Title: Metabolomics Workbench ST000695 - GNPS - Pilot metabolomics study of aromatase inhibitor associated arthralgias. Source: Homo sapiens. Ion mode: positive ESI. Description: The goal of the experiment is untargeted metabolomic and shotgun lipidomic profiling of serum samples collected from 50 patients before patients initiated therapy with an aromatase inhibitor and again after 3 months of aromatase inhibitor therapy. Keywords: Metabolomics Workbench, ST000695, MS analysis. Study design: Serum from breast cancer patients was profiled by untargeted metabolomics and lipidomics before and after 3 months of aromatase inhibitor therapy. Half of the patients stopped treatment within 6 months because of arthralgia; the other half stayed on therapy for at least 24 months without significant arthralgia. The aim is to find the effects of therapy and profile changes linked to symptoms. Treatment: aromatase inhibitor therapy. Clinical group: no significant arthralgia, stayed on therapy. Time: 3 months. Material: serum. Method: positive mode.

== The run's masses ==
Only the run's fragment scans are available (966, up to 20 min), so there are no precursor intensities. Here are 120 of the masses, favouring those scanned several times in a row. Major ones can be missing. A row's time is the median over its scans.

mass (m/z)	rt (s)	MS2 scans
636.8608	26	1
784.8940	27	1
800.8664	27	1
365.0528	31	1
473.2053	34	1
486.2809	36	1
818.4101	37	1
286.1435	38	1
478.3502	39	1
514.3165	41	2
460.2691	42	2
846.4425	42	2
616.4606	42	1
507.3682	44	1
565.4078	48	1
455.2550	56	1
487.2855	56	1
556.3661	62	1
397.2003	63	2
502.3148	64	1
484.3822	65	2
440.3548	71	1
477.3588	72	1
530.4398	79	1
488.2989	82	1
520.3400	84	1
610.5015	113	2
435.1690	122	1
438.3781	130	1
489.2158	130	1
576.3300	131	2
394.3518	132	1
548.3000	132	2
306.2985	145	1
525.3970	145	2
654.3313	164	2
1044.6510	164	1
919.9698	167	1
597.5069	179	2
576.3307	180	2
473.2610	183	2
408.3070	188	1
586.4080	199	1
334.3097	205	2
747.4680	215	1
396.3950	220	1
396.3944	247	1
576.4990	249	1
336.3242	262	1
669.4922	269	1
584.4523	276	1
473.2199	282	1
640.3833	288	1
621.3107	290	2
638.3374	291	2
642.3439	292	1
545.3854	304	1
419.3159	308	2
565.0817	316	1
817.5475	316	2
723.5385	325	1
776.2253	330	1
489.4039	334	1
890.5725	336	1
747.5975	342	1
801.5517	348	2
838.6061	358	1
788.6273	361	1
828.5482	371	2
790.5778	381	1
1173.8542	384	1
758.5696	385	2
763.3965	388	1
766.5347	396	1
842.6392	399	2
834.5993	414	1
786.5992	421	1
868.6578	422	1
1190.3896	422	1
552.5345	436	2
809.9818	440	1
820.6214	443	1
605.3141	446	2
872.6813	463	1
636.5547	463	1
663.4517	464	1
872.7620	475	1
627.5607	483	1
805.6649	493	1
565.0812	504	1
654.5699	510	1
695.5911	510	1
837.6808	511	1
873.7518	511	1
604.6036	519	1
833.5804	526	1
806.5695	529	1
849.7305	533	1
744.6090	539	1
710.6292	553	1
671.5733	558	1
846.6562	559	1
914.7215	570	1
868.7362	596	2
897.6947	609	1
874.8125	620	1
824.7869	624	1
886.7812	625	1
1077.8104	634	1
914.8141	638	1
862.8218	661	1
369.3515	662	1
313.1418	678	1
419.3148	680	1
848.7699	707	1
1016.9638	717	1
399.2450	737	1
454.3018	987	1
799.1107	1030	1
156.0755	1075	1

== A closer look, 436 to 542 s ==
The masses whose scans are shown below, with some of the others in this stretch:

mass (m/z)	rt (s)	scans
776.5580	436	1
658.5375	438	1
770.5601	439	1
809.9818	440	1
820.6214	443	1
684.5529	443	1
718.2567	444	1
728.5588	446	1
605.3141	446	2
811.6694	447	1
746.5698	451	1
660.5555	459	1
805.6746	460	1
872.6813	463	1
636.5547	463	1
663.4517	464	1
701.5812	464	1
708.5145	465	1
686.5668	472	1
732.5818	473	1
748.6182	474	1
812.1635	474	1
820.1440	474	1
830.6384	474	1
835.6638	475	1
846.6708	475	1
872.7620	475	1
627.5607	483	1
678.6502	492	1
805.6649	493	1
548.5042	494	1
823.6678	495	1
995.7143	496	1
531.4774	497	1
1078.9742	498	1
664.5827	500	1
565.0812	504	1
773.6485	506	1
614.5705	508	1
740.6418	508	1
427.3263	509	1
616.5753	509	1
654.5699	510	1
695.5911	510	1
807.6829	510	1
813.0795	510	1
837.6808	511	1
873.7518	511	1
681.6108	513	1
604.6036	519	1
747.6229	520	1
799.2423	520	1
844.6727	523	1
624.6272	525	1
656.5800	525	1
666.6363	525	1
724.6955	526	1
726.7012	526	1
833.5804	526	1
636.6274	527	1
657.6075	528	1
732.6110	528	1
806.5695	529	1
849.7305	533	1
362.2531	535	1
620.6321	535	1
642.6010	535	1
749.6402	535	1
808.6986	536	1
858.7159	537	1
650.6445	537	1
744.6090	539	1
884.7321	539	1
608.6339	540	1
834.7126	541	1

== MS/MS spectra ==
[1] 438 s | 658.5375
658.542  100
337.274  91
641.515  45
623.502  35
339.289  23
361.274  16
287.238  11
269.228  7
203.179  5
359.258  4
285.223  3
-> diacylglycerol; DG 18:2_20:4; C41H68O5; [M+NH4]+.
Fragment ions:
- 658.542: C41H72NO5+ (precursor)
- 641.515: C41H69O5+ loss of NH3
- 623.502: C41H67O4+ loss of H2O + NH3
- 361.274: C23H37O3+
- 359.258: C23H35O3+
- 339.289: C21H39O3+
- 337.274: C21H37O3+
- 287.238: C20H31O+
- 269.228: C20H29+
- 203.179: C15H23+

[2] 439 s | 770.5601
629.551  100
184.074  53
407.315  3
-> Tentative composition C43H79NO8P+. The selected precursor is its M+2 isotope peak.

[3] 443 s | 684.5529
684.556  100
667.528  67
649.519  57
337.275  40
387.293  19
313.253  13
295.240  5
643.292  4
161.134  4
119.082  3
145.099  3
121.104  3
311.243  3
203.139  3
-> Lipid: DG 18:2_22:5 (C43H70O5, [M+NH4]+).
Fragment ions:
- 684.556: C43H74NO5+ (precursor)
- 667.528: C43H71O5+ loss of NH3
- 649.519: C43H69O4+ loss of H2O + NH3
- 387.293: C25H39O3+
- 337.275: C21H37O3+
- 313.253: C22H33O+

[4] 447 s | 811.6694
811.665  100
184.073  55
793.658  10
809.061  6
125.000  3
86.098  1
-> [M+H]+ of SM 42:3;O2, C47H91N2O6P (rule-based lipid annotation).
Fragment ions:
- 811.665: C47H92N2O6P+ (precursor)
- 793.658: C47H90N2O5P+ loss of H2O
- 184.073: C5H15NO4P+
- 125.000: C2H6O4P+

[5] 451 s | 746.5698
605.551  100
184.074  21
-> The ion is C41H81NO8P+. Likely class: Glycerophospholipids.
Fragment ions:
- 605.551: C39H73O4+
- 184.074: C5H15NO4P+

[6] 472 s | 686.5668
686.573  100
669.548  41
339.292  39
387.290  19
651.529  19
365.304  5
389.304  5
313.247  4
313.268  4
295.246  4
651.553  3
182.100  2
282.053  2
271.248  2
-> The ion is C43H76NO5+. Likely class: Glycerolipids.
Fragment ions:
- 686.573: C43H76NO5+ (precursor)
- 669.548: C43H73O5+ loss of NH3
- 389.304: C25H41O3+
- 387.290: C25H39O3+
- 365.304: C23H41O3+

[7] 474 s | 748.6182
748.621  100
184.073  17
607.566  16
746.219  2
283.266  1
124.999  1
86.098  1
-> Level 3: PC O-34:0 | C42H86NO7P | [M+H]+. Only the total of carbons and double bonds is known.
Fragment ions:
- 748.621: C42H87NO7P+ (precursor)
- 607.566: C39H75O4+
- 184.073: C5H15NO4P+

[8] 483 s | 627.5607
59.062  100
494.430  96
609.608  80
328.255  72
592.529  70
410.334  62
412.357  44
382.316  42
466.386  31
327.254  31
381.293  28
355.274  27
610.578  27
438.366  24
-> Neutral losses: H2O + NH3 to 592.529. Formula: undetermined. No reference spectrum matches.

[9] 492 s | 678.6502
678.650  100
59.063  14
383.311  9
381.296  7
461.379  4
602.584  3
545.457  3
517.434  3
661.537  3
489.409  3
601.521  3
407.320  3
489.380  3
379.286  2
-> Formula: undetermined. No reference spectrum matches.

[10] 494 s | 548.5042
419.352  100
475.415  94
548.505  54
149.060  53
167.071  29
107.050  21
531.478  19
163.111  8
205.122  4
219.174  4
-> Likely Irganox 1076, CCCCCCCCCCCCCCCCCCOC(=O)CCc1cc(C(C)(C)C)c(O)c(C(C)(C)C)c1 or a close isomer (C35H62O3, [M+NH4]+). Likely class: Fatty Acyls.
Fragment ions:
- 548.505: C35H66NO3+ (precursor)
- 531.478: C35H63O3+ loss of NH3
- 475.415: C31H55O3+ loss of C4H11N
- 419.352: C27H47O3+
- 219.174: C15H23O+
- 205.122: C13H17O2+
- 167.071: C9H11O3+
- 163.111: C11H15O+
- 149.060: C9H9O2+
- 107.050: C7H7O+

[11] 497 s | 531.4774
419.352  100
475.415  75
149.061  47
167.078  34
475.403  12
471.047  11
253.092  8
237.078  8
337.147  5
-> Appears at about the same time as scan 10, and together they fit one molecule, C35H62O3, as [M+NH4]+ there and [M+H]+ here. So this ion is probably C35H63O3+.
Fragment ions:
- 475.415: C31H55O3+ loss of C4H8
- 419.352: C27H47O3+

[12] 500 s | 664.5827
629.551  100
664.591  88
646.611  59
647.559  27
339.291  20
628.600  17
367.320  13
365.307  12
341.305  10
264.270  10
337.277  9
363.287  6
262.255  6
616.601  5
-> Tentative composition C41H78NO5+.
Fragment ions:
- 664.591: C41H78NO5+ (precursor)
- 647.559: C41H75O5+ loss of NH3
- 629.551: C41H73O4+ loss of H2O + NH3
- 367.320: C23H43O3+
- 365.307: C23H41O3+
- 341.305: C21H41O3+
- 339.291: C21H39O3+
- 264.270: C18H34N+
- 262.255: C18H32N+

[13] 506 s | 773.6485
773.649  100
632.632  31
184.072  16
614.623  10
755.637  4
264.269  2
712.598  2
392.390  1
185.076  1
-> The ion is C44H90N2O6P+. Likely class: Organic phosphoric acids and derivatives.
Fragment ions:
- 773.649: C44H90N2O6P+ (precursor)
- 712.598: C42H83NO5P+ loss of C2H7NO
- 632.632: C42H82NO2+
- 614.623: C42H80NO+
- 264.269: C18H34N+

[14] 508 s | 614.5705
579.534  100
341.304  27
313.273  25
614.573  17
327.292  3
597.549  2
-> [M+NH4]+ of DG 16:0_18:0, C37H72O5 (rule-based lipid annotation).
Fragment ions:
- 614.573: C37H76NO5+ (precursor)
- 579.534: C37H71O4+ loss of H2O + NH3
- 341.304: C21H41O3+
- 313.273: C19H37O3+

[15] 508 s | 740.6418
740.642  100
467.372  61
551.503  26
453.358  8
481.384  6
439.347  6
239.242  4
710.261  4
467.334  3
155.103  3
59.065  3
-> Tentative composition C44H86NO7+.
Fragment ions:
- 740.642: C44H86NO7+ (precursor)
- 551.503: C35H67O4+
- 467.372: C28H51O5+
- 453.358: C27H49O5+

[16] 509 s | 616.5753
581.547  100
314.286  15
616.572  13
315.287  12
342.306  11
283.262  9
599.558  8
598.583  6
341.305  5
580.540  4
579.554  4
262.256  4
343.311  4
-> Tentative composition C37H76NO5+. The selected precursor is its M+2 isotope peak.

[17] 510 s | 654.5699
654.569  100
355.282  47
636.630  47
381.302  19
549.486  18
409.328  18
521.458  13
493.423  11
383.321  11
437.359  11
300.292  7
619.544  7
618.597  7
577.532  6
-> Tentative composition C39H76NO6+. This scan alone may not settle the call.

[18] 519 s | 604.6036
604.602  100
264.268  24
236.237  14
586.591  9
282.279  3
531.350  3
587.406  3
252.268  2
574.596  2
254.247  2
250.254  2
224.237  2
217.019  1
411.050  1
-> Lipid: Cer 40:1;O2 (C40H79NO3, [M+H-H2O]+).
Fragment ions:
- 604.602: C40H78NO2+ (precursor)
- 586.591: C40H76NO+ loss of H2O
- 574.596: C39H76NO+ loss of CH2O
- 282.279: C18H36NO+
- 264.268: C18H34N+
- 254.247: C16H32NO+
- 252.268: C17H34N+
- 250.254: C17H32N+
- 236.237: C16H30N+
- 224.237: C15H30N+

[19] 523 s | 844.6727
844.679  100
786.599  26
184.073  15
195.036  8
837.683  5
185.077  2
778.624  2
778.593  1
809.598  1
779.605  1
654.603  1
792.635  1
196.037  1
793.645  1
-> Lipid: PC 40:1 (C48H94NO8P, [M+H]+).
Fragment ions:
- 844.679: C48H95NO8P+ (precursor)
- 786.599: C44H85NO8P+ loss of C4H10
- 654.603: C40H80NO5+
- 184.073: C5H15NO4P+

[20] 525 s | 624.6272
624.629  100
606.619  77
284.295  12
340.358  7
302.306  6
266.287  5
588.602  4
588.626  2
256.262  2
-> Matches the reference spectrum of Cer 40:0;O2: C40H81NO3, ion [M+H]+. Only the total of carbons and double bonds is known. (ceramide).
Fragment ions:
- 624.629: C40H82NO3+ (precursor)
- 606.619: C40H80NO2+ loss of H2O
- 340.358: C22H46NO+
- 302.306: C18H40NO2+
- 284.295: C18H38NO+

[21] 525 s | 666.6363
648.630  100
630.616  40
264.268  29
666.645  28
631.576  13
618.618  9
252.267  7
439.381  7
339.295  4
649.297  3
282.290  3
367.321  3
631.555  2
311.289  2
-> [M+H]+ of Cer 42:1;O3, C42H83NO4.
Fragment ions:
- 666.645: C42H84NO4+ (precursor)
- 648.630: C42H82NO3+ loss of H2O
- 618.618: C41H80NO2+ loss of CH4O2
- 439.381: C27H51O4+
- 264.268: C18H34N+

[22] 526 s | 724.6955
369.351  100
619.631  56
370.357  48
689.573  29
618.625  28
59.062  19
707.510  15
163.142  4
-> Tentative composition C49H90NO2+. This scan alone may not settle the call.
Fragment ions:
- 369.351: C27H45+

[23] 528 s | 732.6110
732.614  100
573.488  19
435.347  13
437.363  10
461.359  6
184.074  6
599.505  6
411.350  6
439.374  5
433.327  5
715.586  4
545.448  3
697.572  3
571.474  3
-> The ion is best explained as C45H82NO6+.
Fragment ions:
- 732.614: C45H82NO6+ (precursor)
- 715.586: C45H79O6+ loss of NH3
- 599.505: C39H67O4+
- 573.488: C37H65O4+
- 571.474: C37H63O4+
- 545.448: C34H59NO4+•
- 437.363: C27H49O4+
- 435.347: C27H47O4+

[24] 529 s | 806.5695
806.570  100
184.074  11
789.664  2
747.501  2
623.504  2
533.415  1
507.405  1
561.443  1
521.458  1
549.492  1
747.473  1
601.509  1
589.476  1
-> Probably PC 38:6, C46H80NO8P, as [M+H]+.
Fragment ions:
- 806.570: C46H81NO8P+ (precursor)
- 747.501: C43H72O8P+ loss of C3H9N
- 589.476: C37H66O3P+
- 561.443: C35H62O3P+
- 533.415: C33H58O3P+
- 521.458: C33H61O4+
- 507.405: C31H55O5+
- 184.074: C5H15NO4P+

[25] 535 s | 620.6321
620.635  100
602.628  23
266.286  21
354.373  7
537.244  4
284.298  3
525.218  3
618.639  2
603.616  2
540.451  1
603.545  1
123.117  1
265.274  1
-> The ion is C41H82NO2+. Likely class: Sphingolipids.
Ranked candidates for C41H81NO2 [M+H]+:
- CCCCCCCCCCCCCC=CC(O)C(C)NC(=O)CCCCCCCCCCCCCCCCCCCCCC (in silico) (0.21)
- none of these (0.79)
Fragment ions:
- 620.635: C41H82NO2+ (precursor)
- 602.628: C41H80NO+ loss of H2O
- 354.373: C23H48NO+
- 284.298: C18H38NO+
- 266.286: C18H36N+

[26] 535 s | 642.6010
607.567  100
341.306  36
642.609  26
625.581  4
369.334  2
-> DG 18:0_18:0, C39H76O5, [M+NH4]+; diacylglycerol by its class-specific fragments.
Fragment ions:
- 642.609: C39H80NO5+ (precursor)
- 625.581: C39H77O5+ loss of NH3
- 607.567: C39H75O4+ loss of H2O + NH3
- 341.306: C21H41O3+

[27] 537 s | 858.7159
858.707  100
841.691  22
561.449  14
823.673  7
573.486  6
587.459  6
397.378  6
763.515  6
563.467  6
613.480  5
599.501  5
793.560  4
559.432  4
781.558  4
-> Neutral losses: NH3 to 841.691. Formula: undetermined. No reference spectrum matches. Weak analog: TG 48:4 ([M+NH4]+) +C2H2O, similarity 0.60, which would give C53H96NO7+.

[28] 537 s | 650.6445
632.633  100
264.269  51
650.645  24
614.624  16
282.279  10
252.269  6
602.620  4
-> Level 3: Cer 18:1;O2/24:0 | C42H83NO3 | [M+H]+.
Fragment ions:
- 650.645: C42H84NO3+ (precursor)
- 632.633: C42H82NO2+ loss of H2O
- 614.624: C42H80NO+ loss of 2 H2O
- 282.279: C18H36NO+
- 264.269: C18H34N+
- 252.269: C17H34N+

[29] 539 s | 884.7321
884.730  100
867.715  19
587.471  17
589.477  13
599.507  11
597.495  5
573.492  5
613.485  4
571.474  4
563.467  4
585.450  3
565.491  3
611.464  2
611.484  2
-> The ion is C55H98NO7+.
Fragment ions:
- 884.730: C55H98NO7+ (precursor)
- 867.715: C55H95O7+ loss of NH3
- 613.485: C39H65O5+
- 599.507: C39H67O4+
- 587.471: C37H63O5+
- 585.450: C37H61O5+
- 573.492: C37H65O4+
- 571.474: C37H63O4+
- 563.467: C35H63O5+

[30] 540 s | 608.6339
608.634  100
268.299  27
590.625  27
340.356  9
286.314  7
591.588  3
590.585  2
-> Likely formula C40H81NO2 ([M+H]+, ion C40H82NO2+). Likely class: Fatty Acyls.
Fragment ions:
- 608.634: C40H82NO2+ (precursor)
- 590.625: C40H80NO+ loss of H2O
- 340.356: C22H46NO+
- 268.299: C18H38N+

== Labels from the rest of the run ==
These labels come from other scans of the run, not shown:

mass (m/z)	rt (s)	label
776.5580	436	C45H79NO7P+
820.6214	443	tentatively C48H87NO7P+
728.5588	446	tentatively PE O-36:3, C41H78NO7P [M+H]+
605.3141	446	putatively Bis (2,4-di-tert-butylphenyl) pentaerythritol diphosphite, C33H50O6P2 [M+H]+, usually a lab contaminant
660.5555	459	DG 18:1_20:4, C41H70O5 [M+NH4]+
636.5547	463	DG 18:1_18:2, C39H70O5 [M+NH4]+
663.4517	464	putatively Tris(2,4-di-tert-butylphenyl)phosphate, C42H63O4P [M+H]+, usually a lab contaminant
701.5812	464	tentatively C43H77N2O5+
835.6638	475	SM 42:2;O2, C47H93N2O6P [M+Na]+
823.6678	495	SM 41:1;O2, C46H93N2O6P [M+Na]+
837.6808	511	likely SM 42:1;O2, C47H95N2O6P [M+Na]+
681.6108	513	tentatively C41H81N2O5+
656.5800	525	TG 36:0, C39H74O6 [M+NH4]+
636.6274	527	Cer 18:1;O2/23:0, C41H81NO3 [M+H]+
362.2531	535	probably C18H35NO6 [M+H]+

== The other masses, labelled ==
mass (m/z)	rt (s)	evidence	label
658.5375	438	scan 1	DG 18:2_20:4, C41H68O5 [M+NH4]+
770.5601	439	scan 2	perhaps an isotope peak of C43H79NO8P+
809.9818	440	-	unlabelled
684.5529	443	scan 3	DG 18:2_22:5, C43H70O5 [M+NH4]+
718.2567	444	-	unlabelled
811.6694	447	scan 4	SM 42:3;O2, C47H91N2O6P [M+H]+
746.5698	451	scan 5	C41H81NO8P+
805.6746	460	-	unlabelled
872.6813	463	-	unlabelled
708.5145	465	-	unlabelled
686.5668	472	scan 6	C43H76NO5+
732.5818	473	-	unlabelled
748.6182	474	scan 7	PC O-34:0, C42H86NO7P [M+H]+
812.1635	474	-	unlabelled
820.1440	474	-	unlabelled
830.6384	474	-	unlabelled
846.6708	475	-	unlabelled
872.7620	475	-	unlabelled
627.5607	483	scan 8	unlabelled
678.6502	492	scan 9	unlabelled
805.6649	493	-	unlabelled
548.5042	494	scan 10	likely Irganox 1076 or an isomer, C35H62O3 [M+NH4]+, usually a lab contaminant
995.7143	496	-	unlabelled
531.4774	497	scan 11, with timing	probably [M+H]+ of the molecule that gives 548.5042 (likely Irganox 1076 or an isomer), usually a lab contaminant
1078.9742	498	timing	probably [2M+NH4]+ of the molecule that gives 548.5042 (likely Irganox 1076 or an isomer), usually a lab contaminant
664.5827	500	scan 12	tentatively C41H78NO5+
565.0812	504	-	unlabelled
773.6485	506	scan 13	C44H90N2O6P+
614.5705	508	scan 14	DG 16:0_18:0, C37H72O5 [M+NH4]+
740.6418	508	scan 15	tentatively C44H86NO7+
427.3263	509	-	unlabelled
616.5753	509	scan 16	perhaps an isotope peak of C37H76NO5+
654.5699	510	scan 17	tentatively C39H76NO6+
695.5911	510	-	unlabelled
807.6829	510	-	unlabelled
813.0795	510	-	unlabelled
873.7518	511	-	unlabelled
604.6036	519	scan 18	Cer 40:1;O2, C40H79NO3 [M+H-H2O]+
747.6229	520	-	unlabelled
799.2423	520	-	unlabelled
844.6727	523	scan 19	PC 40:1, C48H94NO8P [M+H]+
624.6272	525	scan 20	putatively Cer 40:0;O2, C40H81NO3 [M+H]+
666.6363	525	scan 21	Cer 42:1;O3, C42H83NO4 [M+H]+
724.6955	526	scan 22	tentatively C49H90NO2+
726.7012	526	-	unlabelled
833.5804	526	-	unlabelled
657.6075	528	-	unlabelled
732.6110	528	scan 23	C45H82NO6+
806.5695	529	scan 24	likely PC 38:6, C46H80NO8P [M+H]+
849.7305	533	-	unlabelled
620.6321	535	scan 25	C41H82NO2+
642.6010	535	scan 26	DG 18:0_18:0, C39H76O5 [M+NH4]+
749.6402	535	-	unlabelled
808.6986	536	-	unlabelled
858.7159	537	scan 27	unlabelled
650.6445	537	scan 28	Cer 18:1;O2/24:0, C42H83NO3 [M+H]+
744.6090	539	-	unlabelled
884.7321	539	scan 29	C55H98NO7+
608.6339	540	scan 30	probably C40H81NO2 [M+H]+
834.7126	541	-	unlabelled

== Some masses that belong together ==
- At 494 s, 3 masses probably come from one molecule, likely Irganox 1076 or an isomer (C35H62O3), usually a lab contaminant: 548.5042 [M+NH4]+, 531.4774 [M+H]+ and 1078.9742 [2M+NH4]+.